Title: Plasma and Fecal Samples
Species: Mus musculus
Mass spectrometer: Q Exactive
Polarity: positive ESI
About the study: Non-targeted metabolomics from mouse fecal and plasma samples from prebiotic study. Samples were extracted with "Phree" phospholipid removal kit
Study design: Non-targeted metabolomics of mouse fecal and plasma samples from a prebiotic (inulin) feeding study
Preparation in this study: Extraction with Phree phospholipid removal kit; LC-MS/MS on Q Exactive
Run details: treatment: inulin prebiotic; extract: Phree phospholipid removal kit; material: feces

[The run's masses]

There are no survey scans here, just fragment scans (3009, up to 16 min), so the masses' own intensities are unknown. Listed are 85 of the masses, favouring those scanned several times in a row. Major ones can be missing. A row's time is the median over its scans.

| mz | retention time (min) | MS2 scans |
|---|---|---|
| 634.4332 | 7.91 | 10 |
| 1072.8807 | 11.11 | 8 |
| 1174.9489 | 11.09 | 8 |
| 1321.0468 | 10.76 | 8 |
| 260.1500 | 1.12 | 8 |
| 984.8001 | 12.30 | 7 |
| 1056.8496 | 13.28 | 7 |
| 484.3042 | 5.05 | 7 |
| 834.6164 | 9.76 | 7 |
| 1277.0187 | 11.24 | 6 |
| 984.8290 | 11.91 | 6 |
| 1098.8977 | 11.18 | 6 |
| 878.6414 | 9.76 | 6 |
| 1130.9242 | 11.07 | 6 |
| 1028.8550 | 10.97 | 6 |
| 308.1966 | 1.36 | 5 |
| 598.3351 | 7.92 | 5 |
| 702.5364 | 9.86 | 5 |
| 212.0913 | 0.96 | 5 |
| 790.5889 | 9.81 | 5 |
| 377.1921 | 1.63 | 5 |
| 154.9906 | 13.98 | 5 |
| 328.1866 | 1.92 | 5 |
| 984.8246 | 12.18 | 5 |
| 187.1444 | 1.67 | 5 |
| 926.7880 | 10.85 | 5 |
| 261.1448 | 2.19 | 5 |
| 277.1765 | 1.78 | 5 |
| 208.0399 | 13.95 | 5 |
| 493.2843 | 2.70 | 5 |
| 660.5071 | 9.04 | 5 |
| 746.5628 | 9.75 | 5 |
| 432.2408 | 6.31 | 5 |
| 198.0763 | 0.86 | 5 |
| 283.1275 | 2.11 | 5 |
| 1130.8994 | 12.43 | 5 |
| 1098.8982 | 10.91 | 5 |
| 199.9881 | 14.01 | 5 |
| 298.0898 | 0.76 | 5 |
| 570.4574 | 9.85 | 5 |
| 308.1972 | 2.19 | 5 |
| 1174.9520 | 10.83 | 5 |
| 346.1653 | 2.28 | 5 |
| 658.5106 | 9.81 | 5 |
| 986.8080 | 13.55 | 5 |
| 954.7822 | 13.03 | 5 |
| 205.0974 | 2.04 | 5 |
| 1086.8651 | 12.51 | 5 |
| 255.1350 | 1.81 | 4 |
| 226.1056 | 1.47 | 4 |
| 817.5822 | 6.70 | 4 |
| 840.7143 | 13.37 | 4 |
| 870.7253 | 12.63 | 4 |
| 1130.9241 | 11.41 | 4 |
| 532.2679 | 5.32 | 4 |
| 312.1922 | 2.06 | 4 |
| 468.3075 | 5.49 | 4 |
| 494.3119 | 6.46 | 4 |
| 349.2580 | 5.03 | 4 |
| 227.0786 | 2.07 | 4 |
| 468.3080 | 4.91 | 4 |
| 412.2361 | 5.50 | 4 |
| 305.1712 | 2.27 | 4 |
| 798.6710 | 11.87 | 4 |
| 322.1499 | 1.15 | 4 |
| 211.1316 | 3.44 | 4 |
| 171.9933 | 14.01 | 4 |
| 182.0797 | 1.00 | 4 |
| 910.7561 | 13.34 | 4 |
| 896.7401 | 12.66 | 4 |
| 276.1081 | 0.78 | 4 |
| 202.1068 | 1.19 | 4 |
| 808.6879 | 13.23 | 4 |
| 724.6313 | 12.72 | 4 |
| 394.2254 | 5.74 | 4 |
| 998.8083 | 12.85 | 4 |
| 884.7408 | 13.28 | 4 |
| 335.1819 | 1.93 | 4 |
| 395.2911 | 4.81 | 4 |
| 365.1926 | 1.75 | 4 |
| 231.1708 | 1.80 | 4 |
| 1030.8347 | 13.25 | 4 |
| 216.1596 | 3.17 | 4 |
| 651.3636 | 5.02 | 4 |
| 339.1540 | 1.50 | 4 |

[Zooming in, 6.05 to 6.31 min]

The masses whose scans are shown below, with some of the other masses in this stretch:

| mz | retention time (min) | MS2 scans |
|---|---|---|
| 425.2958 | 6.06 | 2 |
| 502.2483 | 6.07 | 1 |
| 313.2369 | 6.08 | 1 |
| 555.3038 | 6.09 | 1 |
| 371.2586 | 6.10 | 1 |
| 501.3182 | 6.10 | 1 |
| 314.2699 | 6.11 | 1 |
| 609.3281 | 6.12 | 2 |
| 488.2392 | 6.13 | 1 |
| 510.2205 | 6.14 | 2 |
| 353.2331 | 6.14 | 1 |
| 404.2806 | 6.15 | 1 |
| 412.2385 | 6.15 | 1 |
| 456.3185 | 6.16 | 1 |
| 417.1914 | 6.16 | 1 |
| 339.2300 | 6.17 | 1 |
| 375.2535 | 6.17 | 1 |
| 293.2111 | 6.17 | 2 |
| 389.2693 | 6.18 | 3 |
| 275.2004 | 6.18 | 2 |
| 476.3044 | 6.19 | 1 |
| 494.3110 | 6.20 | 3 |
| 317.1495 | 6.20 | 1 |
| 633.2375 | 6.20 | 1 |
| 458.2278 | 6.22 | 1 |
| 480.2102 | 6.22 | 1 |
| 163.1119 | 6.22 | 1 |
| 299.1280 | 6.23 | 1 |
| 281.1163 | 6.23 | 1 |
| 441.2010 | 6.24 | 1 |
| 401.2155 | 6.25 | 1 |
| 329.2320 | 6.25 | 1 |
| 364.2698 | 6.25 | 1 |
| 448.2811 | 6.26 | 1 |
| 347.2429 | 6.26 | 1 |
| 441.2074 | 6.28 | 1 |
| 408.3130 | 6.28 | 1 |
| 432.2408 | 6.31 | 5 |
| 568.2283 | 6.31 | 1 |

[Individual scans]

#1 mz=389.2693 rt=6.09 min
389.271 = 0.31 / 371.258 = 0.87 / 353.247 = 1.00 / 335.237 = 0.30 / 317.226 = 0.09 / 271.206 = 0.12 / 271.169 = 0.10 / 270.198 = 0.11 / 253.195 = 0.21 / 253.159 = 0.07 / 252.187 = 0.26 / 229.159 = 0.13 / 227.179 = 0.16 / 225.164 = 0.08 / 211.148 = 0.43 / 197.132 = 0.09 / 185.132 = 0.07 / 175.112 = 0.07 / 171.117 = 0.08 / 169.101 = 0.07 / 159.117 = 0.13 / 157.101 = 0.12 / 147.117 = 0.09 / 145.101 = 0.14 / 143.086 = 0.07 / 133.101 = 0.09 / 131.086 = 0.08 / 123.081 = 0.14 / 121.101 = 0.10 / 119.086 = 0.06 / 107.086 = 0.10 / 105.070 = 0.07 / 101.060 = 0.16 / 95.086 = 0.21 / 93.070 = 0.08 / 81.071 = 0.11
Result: The ion is C24H37O4+.
Peak assignments:
m/z 81.071 C6H9+
m/z 93.070 C7H9+
m/z 95.086 C7H11+
m/z 101.060 C5H9O2+
m/z 105.070 C8H9+
m/z 107.086 C8H11+
m/z 119.086 C9H11+
m/z 121.101 C9H13+
m/z 123.081 C8H11O+
m/z 131.086 C10H11+
m/z 133.101 C10H13+
m/z 143.086 C11H11+
m/z 145.101 C11H13+
m/z 147.117 C11H15+
m/z 157.101 C12H13+
m/z 159.117 C12H15+
m/z 169.101 C13H13+
m/z 171.117 C13H15+
m/z 175.112 C12H15O+
m/z 185.132 C14H17+
m/z 197.132 C15H17+
m/z 211.148 C16H19+
m/z 225.164 C17H21+
m/z 227.179 C17H23+
m/z 229.159 C16H21O+
m/z 252.187 C19H24+•
m/z 253.195 C19H25+
m/z 270.198 C19H26O+•
m/z 271.169 C18H23O2+
m/z 271.206 C19H27O+
m/z 317.226 C24H29+
m/z 335.237 C24H31O+
m/z 353.247 C24H33O2+
m/z 371.258 C24H35O3+
m/z 389.271 precursor

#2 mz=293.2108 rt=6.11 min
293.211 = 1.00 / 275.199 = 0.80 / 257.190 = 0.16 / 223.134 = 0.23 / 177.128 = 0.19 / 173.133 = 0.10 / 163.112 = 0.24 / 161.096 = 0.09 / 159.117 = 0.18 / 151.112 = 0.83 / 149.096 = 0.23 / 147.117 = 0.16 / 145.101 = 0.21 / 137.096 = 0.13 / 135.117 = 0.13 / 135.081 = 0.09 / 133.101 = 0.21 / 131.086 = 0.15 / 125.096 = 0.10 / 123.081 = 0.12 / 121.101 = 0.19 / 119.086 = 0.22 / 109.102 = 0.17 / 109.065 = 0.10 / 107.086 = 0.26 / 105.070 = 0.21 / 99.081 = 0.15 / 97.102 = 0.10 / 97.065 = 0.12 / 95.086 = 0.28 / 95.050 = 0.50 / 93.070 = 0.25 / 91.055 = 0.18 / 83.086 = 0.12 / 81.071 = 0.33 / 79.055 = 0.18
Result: The ion is C18H29O3+.
Peak assignments:
m/z 79.055 C6H7+
m/z 81.071 C6H9+
m/z 83.086 C6H11+
m/z 91.055 C7H7+
m/z 93.070 C7H9+
m/z 95.050 C6H7O+
m/z 95.086 C7H11+
m/z 97.065 C6H9O+
m/z 97.102 C7H13+
m/z 99.081 C6H11O+
m/z 105.070 C8H9+
m/z 107.086 C8H11+
m/z 109.065 C7H9O+
m/z 109.102 C8H13+
m/z 119.086 C9H11+
m/z 121.101 C9H13+
m/z 123.081 C8H11O+
m/z 125.096 C8H13O+
m/z 131.086 C10H11+
m/z 133.101 C10H13+
m/z 135.081 C9H11O+
m/z 135.117 C10H15+
m/z 137.096 C9H13O+
m/z 145.101 C11H13+
m/z 147.117 C11H15+
m/z 149.096 C10H13O+
m/z 151.112 C10H15O+
m/z 159.117 C12H15+
m/z 161.096 C11H13O+
m/z 163.112 C11H15O+
m/z 173.133 C13H17+
m/z 177.128 C12H17O+
m/z 223.134 C13H19O3+
m/z 257.190 C18H25O+
m/z 293.211 precursor

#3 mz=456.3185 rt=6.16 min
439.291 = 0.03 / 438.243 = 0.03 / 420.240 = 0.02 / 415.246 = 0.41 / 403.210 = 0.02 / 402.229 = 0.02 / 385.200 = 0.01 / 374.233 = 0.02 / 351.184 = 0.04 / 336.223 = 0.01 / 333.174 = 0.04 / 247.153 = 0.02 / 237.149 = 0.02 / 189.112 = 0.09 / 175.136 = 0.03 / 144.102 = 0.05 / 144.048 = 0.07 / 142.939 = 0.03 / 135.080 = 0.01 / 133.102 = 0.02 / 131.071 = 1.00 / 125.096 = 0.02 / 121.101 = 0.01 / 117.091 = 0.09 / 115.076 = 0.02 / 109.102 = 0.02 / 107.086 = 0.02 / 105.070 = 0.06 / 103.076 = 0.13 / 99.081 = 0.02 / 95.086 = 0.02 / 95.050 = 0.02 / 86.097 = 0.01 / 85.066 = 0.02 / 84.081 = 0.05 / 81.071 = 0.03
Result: Tentative composition C21H46NO9+. This scan alone may not settle the call.
Peak assignments:
m/z 103.076 C5H11O2+
m/z 105.070 C8H9+
m/z 117.091 C6H13O2+
m/z 131.071 C6H11O3+
m/z 189.112 C9H17O4+
Possible structures for C21H42O9 [M+NH4]+ (probability):
CC(O)COC(C)COC(C)COC(C)COC(C)COC(C)COC(C)C(=O)O (in silico), p=12%
CC(O)COC(C)COC(C)COC(C)COC(C)COC(C)COCCC(=O)O, p=3%
something else, p=85%

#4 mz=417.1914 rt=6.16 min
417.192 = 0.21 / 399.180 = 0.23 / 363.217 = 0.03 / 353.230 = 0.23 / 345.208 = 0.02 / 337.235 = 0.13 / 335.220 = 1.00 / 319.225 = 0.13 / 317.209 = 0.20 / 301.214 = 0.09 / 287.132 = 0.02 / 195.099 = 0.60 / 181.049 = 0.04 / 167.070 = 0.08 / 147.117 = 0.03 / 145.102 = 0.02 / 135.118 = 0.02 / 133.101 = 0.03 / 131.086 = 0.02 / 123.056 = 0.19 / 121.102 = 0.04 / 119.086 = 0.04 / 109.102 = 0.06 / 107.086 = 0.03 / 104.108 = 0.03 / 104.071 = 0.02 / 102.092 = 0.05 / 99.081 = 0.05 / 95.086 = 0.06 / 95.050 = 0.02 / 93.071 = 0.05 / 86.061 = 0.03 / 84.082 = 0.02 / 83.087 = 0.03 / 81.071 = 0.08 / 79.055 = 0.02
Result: Likely formula C18H34O7S ([M+Na]+, ion C18H34NaO7S+). This ion alone may not settle the call.
Peak assignments:
m/z 81.071 C6H9+
m/z 93.071 C7H9+
m/z 95.086 C7H11+
m/z 99.081 C6H11O+
m/z 109.102 C8H13+
m/z 121.102 C9H13+
m/z 167.070 C9H11O3+
m/z 195.099 C9H16NaO3+
m/z 319.225 C18H32NaO3+
m/z 335.220 C18H32NaO4+
m/z 337.235 C18H34NaO4+
m/z 353.230 C18H34NaO5+
m/z 399.180 C18H32NaO6S+
m/z 417.192 precursor

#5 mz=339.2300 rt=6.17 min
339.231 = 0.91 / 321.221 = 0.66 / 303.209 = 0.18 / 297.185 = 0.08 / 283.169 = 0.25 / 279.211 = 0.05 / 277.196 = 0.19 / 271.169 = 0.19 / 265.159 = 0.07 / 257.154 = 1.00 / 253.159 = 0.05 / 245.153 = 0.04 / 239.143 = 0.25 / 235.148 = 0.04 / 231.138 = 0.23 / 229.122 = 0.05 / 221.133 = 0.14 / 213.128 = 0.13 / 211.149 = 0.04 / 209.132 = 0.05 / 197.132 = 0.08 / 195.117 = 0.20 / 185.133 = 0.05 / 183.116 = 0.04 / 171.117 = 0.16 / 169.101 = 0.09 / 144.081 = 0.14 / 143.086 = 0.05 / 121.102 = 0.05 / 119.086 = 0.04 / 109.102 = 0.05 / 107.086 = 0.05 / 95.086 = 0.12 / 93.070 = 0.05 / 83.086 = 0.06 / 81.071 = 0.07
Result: Tentative composition C23H31O2+.
Peak assignments:
m/z 81.071 C6H9+
m/z 83.086 C6H11+
m/z 93.070 C7H9+
m/z 95.086 C7H11+
m/z 107.086 C8H11+
m/z 109.102 C8H13+
m/z 121.102 C9H13+
m/z 143.086 C11H11+
m/z 169.101 C13H13+
m/z 171.117 C13H15+
m/z 183.116 C14H15+
m/z 185.133 C14H17+
m/z 195.117 C15H15+
m/z 197.132 C15H17+
m/z 209.132 C16H17+
m/z 211.149 C16H19+
m/z 213.128 C15H17O+
m/z 221.133 C17H17+
m/z 229.122 C15H17O2+
m/z 231.138 C15H19O2+
m/z 235.148 C18H19+
m/z 239.143 C17H19O+
m/z 253.159 C18H21O+
m/z 257.154 C17H21O2+
m/z 265.159 C19H21O+
m/z 271.169 C18H23O2+
m/z 277.196 C21H25+
m/z 279.211 C21H27+
m/z 283.169 C19H23O2+
m/z 297.185 C20H25O2+
m/z 321.221 C23H29O+
m/z 339.231 precursor

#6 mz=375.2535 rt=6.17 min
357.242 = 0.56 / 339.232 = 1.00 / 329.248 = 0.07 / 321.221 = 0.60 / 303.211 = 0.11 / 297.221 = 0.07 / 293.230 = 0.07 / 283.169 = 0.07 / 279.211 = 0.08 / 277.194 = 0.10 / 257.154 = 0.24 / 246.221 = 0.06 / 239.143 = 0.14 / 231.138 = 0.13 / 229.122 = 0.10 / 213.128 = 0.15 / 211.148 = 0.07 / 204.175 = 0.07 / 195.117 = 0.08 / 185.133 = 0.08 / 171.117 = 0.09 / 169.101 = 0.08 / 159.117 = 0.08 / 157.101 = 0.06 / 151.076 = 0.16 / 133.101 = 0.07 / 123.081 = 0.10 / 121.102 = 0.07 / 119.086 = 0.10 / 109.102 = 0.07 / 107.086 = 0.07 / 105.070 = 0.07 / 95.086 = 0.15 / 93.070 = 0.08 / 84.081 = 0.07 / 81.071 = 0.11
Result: The ion is C23H35O4+. Likely class: Steroids and steroid derivatives.
Peak assignments:
m/z 81.071 C6H9+
m/z 93.070 C7H9+
m/z 95.086 C7H11+
m/z 105.070 C8H9+
m/z 107.086 C8H11+
m/z 109.102 C8H13+
m/z 119.086 C9H11+
m/z 121.102 C9H13+
m/z 123.081 C8H11O+
m/z 133.101 C10H13+
m/z 151.076 C9H11O2+
m/z 157.101 C12H13+
m/z 159.117 C12H15+
m/z 169.101 C13H13+
m/z 171.117 C13H15+
m/z 185.133 C14H17+
m/z 195.117 C15H15+
m/z 211.148 C16H19+
m/z 213.128 C15H17O+
m/z 229.122 C15H17O2+
m/z 231.138 C15H19O2+
m/z 257.154 C17H21O2+
m/z 277.194 C21H25+
m/z 279.211 C21H27+
m/z 297.221 C21H29O+
m/z 303.211 C23H27+
m/z 321.221 C23H29O+
m/z 329.248 C22H33O2+
m/z 339.232 C23H31O2+
m/z 357.242 C23H33O3+
Possible structures (probability):
CC(CC(=O)O)C1CCC2C3C(=O)CC4CC(O)CCC4(C)C3CC(O)C12C as [M+H-H2O]+, p=40%
CC12CCC(O)CC1CCC1C2CC(O)C2(C)C(C3=CC(=O)OC3)CCC12 as [M+H]+, p=7%
Digitoxigenin, CC12CCC(O)CC1CCC1C2CCC2(C)C(C3=CC(=O)OC3)CCC12O as [M+H]+, p=4%
CC12CCC(O)CC1CC(=O)C1C2CC(O)C2(C)C(CCCC(=O)O)CCC12 as [M+H-H2O]+, p=3%
something else, p=46%

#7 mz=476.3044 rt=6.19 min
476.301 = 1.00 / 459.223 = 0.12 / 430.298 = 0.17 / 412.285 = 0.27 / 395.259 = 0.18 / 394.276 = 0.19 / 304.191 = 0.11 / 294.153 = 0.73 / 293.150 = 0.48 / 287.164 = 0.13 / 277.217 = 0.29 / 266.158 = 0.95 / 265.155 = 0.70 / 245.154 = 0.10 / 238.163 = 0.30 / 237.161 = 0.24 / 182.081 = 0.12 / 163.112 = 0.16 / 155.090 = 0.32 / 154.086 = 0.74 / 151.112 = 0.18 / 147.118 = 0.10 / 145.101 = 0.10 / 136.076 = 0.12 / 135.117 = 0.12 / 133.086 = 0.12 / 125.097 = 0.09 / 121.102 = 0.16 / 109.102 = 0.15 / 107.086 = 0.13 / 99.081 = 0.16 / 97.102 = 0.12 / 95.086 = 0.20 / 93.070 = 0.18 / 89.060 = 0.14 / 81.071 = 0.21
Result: Small ions: 163.112 C11H15O+, 154.086 C8H12NO2+, 151.112 C10H15O+, 147.118 C11H15+, 145.101 C11H13+, 136.076 C8H10NO+, 135.117 C10H15+, 133.086 C6H13O3+, 125.097 C8H13O+, 121.102 C9H13+, 109.102 C8H13+, 107.086 C8H11+, 99.081 C6H11O+, 97.102 C7H13+, 95.086 C7H11+, 93.070 C7H9+, 89.060 C4H9O2+, 81.071 C6H9+.

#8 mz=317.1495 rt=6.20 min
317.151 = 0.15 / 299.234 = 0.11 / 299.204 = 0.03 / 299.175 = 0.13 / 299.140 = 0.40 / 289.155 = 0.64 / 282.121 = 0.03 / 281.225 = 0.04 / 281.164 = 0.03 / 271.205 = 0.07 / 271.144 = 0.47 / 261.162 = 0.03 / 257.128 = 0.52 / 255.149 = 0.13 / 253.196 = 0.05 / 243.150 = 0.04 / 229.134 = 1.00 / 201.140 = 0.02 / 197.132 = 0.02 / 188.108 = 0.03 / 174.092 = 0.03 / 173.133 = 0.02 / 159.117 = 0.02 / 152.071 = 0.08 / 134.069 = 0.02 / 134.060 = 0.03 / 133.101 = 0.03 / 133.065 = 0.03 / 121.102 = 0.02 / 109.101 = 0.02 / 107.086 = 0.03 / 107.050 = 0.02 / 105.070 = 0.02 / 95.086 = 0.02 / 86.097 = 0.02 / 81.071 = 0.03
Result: Likely formula C17H20N2O4 ([M+H]+, ion C17H21N2O4+). Likely class: Tetrapyrroles and derivatives.
Peak assignments:
m/z 152.071 C8H10NO2+
m/z 229.134 C14H17N2O+
m/z 243.150 C15H19N2O+
m/z 255.149 C16H19N2O+
m/z 257.128 C15H17N2O2+
m/z 271.144 C16H19N2O2+
m/z 289.155 C16H21N2O3+
m/z 299.140 C17H19N2O3+
m/z 317.151 precursor
Possible structures for C17H20N2O4 [M+H]+ (probability):
CCC1=C(C)C(=O)NC1=Cc1[nH]c(C=O)c(CCC(=O)O)c1C (in silico), p=11%
CCC1=C(C)C(=Cc2[nH]c(C=O)c(CCC(=O)O)c2C)NC1=O (in silico), p=5%
something else, p=84%

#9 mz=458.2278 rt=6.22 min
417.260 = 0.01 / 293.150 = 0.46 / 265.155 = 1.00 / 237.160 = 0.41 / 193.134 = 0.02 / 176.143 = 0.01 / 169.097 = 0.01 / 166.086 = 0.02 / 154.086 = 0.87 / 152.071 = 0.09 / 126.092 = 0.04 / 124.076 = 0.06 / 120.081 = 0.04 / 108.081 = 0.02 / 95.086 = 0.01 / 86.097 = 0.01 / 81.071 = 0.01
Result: Formula candidates: C24H32N3O6+ 0.26. Small ions: 152.071 C8H10NO2+, 124.076 C7H10NO+.

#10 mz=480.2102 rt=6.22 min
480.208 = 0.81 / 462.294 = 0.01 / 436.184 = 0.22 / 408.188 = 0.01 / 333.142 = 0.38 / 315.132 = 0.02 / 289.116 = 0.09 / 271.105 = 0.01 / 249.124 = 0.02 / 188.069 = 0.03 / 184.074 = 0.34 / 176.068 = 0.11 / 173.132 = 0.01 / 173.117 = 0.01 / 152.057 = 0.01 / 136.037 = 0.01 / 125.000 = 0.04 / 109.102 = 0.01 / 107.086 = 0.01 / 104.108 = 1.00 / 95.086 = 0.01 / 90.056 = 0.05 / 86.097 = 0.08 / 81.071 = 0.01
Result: Formula candidates: C24H31N3NaO6+ 0.09. Small ions: 104.108 C5H14NO+, 86.097 C5H12N+.

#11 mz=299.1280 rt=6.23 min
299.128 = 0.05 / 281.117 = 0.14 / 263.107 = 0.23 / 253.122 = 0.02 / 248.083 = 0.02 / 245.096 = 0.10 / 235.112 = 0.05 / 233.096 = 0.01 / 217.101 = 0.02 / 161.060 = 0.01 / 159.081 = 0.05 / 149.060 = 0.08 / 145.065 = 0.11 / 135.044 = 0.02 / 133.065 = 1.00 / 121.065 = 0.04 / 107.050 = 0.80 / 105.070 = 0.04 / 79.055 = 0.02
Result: [M+H]+, C18H18O4, O=C1OCC(Cc2cccc(O)c2)C1Cc1cccc(O)c1, Enterolactone [level 2].
Peak assignments:
m/z 79.055 C6H7+
m/z 105.070 C8H9+
m/z 107.050 C7H7O+ from *Cc1cccc(O)c1
m/z 121.065 C8H9O+
m/z 133.065 C9H9O+
m/z 135.044 C8H7O2+
m/z 145.065 C10H9O+
m/z 149.060 C9H9O2+
m/z 159.081 C11H11O+
m/z 161.060 C10H9O2+
m/z 217.101 C17H13+
m/z 233.096 C17H13O+
m/z 235.112 C17H15O+
m/z 245.096 C18H13O+
m/z 253.122 C17H17O2+
m/z 263.107 C18H15O2+
m/z 281.117 C18H17O3+
m/z 299.128 precursor

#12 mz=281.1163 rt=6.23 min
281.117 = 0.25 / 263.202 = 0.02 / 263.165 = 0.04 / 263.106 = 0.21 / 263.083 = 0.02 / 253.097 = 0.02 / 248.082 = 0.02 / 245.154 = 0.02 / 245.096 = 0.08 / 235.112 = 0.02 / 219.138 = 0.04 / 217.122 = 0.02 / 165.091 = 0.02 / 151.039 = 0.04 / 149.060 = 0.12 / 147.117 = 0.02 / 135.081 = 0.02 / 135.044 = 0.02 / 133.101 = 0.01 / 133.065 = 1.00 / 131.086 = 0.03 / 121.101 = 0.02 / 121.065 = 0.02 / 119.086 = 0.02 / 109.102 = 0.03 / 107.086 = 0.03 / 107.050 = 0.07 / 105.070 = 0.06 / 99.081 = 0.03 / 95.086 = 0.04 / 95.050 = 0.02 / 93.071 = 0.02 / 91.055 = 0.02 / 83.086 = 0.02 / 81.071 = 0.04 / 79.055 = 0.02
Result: Appears at about the same time as scan 11, and together they fit one molecule, C18H18O4, as [M+H]+ there and [M+H-H2O]+ here. The ion is then C18H17O3+.
Peak assignments:
m/z 81.071 C6H9+
m/z 95.086 C7H11+
m/z 105.070 C8H9+
m/z 107.050 C7H7O+
m/z 133.065 C9H9O+
m/z 149.060 C9H9O2+
m/z 151.039 C8H7O3+
m/z 245.096 C18H13O+
m/z 263.106 C18H15O2+
m/z 281.117 precursor

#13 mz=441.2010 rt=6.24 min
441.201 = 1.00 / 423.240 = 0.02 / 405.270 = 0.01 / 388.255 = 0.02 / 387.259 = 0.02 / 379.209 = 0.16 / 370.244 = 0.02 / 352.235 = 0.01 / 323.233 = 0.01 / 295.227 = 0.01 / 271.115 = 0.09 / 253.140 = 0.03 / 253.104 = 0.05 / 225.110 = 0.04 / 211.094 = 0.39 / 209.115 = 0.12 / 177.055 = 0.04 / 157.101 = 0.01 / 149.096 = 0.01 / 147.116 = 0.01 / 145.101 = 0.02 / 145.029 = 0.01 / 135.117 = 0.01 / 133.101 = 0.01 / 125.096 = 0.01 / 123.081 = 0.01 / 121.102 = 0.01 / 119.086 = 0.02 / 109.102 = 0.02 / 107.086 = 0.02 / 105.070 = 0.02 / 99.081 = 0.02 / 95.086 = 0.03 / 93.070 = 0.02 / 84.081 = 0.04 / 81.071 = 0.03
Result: Small ions: 107.086 C8H11+, 95.086 C7H11+, 84.081 C5H10N+, 81.071 C6H9+.

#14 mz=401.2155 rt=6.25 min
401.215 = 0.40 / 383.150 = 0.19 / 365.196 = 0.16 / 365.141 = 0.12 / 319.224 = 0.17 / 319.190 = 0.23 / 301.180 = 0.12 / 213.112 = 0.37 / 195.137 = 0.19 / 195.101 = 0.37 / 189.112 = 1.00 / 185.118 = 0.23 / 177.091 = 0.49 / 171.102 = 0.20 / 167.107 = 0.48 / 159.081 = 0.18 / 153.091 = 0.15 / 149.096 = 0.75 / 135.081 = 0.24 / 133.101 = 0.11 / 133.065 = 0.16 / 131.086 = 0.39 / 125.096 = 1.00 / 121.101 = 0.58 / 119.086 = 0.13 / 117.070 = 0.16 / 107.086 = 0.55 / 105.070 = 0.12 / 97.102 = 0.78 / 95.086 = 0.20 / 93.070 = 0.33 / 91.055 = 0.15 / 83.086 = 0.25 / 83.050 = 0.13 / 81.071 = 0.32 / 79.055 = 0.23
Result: Likely formula C20H32O8 ([M+H]+, ion C20H33O8+).
Peak assignments:
m/z 79.055 C6H7+
m/z 81.071 C6H9+
m/z 83.050 C5H7O+
m/z 83.086 C6H11+
m/z 91.055 C7H7+
m/z 93.070 C7H9+
m/z 95.086 C7H11+
m/z 97.102 C7H13+
m/z 105.070 C8H9+
m/z 107.086 C8H11+
m/z 117.070 C9H9+
m/z 119.086 C9H11+
m/z 121.101 C9H13+
m/z 125.096 C8H13O+
m/z 131.086 C10H11+
m/z 133.065 C9H9O+
m/z 133.101 C10H13+
m/z 135.081 C9H11O+
m/z 149.096 C10H13O+
m/z 153.091 C9H13O2+
m/z 159.081 C11H11O+
m/z 167.107 C10H15O2+
m/z 171.102 C9H15O3+
m/z 177.091 C11H13O2+
m/z 185.118 C10H17O3+
m/z 189.112 C9H17O4+
m/z 195.101 C11H15O3+
m/z 195.137 C12H19O2+
m/z 213.112 C11H17O4+
m/z 301.180 C19H25O3+
m/z 319.190 C19H27O4+
m/z 365.196 C20H29O6+
m/z 401.215 precursor

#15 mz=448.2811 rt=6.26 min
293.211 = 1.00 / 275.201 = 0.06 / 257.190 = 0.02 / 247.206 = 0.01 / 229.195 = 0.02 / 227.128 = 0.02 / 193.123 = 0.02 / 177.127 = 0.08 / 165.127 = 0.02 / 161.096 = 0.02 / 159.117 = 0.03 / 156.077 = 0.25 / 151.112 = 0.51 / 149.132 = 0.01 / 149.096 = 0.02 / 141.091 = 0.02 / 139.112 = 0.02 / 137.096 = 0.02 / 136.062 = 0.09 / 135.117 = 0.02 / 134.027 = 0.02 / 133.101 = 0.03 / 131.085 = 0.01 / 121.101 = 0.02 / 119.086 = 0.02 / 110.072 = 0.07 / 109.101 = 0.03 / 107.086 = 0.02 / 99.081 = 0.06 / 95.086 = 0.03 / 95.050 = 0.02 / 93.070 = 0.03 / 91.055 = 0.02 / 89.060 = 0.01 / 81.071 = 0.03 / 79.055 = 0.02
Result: Formula candidates: C24H38N3O5+ 0.57. If right, neutral C24H37N3O5, [M+H]+. Assuming C24H38N3O5+: assigned ions: 293.211 C18H29O3+, 275.201 C18H27O2+, 177.127 C12H17O+, 156.077 C6H10N3O2+, 151.112 C10H15O+, 110.072 C5H8N3+, 99.081 C6H11O+.

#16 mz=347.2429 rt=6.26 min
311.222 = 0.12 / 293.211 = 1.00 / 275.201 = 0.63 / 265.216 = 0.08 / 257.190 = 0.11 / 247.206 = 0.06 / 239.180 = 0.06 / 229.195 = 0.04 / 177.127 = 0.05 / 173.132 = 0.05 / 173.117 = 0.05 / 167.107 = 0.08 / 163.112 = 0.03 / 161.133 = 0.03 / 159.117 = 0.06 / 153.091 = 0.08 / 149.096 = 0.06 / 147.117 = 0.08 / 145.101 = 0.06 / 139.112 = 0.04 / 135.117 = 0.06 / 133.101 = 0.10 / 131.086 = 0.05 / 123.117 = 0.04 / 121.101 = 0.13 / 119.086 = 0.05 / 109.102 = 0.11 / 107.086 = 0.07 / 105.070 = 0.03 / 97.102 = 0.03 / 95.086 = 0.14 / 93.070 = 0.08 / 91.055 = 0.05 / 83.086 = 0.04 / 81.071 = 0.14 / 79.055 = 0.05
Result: Likely formula C18H34O6 ([M+H]+, ion C18H35O6+).
Peak assignments:
m/z 79.055 C6H7+
m/z 81.071 C6H9+
m/z 83.086 C6H11+
m/z 91.055 C7H7+
m/z 93.070 C7H9+
m/z 95.086 C7H11+
m/z 107.086 C8H11+
m/z 109.102 C8H13+
m/z 119.086 C9H11+
m/z 121.101 C9H13+
m/z 131.086 C10H11+
m/z 133.101 C10H13+
m/z 135.117 C10H15+
m/z 145.101 C11H13+
m/z 147.117 C11H15+
m/z 149.096 C10H13O+
m/z 153.091 C9H13O2+
m/z 159.117 C12H15+
m/z 167.107 C10H15O2+
m/z 173.117 C9H17O3+
m/z 173.132 C13H17+
m/z 177.127 C12H17O+
m/z 229.195 C17H25+
m/z 247.206 C17H27O+
m/z 257.190 C18H25O+
m/z 265.216 C17H29O2+
m/z 275.201 C18H27O2+
m/z 293.211 C18H29O3+
m/z 311.222 C18H31O4+

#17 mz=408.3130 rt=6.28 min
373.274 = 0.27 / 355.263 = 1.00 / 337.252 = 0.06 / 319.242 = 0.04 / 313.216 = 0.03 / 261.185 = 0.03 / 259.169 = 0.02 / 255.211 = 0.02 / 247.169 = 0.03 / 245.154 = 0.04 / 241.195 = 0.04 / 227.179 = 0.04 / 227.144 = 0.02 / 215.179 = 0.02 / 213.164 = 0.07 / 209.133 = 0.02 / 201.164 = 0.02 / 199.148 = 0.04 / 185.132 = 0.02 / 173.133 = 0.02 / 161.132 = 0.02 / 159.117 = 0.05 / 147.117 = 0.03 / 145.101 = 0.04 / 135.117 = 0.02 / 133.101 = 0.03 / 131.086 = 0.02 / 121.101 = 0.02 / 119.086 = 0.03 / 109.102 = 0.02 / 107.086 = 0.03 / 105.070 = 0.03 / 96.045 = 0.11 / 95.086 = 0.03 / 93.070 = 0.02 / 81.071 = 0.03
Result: The ion is C24H42NO4+. Likely class: Steroids and steroid derivatives.
Peak assignments:
m/z 145.101 C11H13+
m/z 159.117 C12H15+
m/z 199.148 C15H19+
m/z 213.164 C16H21+
m/z 337.252 C24H33O+
m/z 355.263 C24H35O2+
m/z 373.274 C24H37O3+

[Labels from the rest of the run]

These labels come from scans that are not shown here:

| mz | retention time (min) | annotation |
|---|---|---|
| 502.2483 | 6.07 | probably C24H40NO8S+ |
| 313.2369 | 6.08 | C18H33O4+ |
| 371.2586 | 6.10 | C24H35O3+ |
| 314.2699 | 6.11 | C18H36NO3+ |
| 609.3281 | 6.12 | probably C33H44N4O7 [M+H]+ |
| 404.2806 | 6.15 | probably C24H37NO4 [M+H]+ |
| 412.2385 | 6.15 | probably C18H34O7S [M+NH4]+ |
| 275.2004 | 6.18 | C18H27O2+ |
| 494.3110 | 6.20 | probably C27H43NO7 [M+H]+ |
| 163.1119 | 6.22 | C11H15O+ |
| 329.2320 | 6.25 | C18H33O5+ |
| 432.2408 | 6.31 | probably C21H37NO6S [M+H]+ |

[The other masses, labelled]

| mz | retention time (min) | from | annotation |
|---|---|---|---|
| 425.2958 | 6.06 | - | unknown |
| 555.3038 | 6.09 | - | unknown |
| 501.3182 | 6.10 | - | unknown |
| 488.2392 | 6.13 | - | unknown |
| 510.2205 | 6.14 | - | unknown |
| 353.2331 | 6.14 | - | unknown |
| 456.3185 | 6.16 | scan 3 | tentatively C21H46NO9+ |
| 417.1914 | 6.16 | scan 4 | probably C18H34O7S [M+Na]+ |
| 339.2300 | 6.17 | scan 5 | tentatively C23H31O2+ |
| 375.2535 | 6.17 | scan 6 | C23H35O4+ |
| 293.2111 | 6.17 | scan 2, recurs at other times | C18H29O3+ (perhaps background, or a peak's tail) |
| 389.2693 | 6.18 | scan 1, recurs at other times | C24H37O4+ (perhaps background, or a peak's tail) |
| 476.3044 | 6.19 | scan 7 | unknown |
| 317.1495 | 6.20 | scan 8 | probably C17H20N2O4 [M+H]+ |
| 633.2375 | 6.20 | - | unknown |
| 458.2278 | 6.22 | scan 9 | unknown |
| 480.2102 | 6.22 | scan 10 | unknown |
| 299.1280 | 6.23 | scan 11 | putatively Enterolactone, C18H18O4 [M+H]+ |
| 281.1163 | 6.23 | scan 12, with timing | probably [M+H-H2O]+ of the molecule that gives 299.1280 (putatively Enterolactone) |
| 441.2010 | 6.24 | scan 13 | unknown |
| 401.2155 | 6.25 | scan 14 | probably C20H32O8 [M+H]+ |
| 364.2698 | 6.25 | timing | probably [M+NH4]+ of the molecule that gives 347.2429 (C18H34O6) |
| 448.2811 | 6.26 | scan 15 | unknown |
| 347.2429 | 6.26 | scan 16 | probably C18H34O6 [M+H]+ |
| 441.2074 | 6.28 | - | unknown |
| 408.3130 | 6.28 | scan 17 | C24H42NO4+ |
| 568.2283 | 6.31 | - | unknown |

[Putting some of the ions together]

- At 6.23 min, 2 masses probably come from one molecule, putatively Enterolactone (C18H18O4): 299.1280 [M+H]+ and 281.1163 [M+H-H2O]+.
- At 6.26 min, 2 masses probably come from one molecule, C18H34O6: 347.2429 [M+H]+ and 364.2698 [M+NH4]+.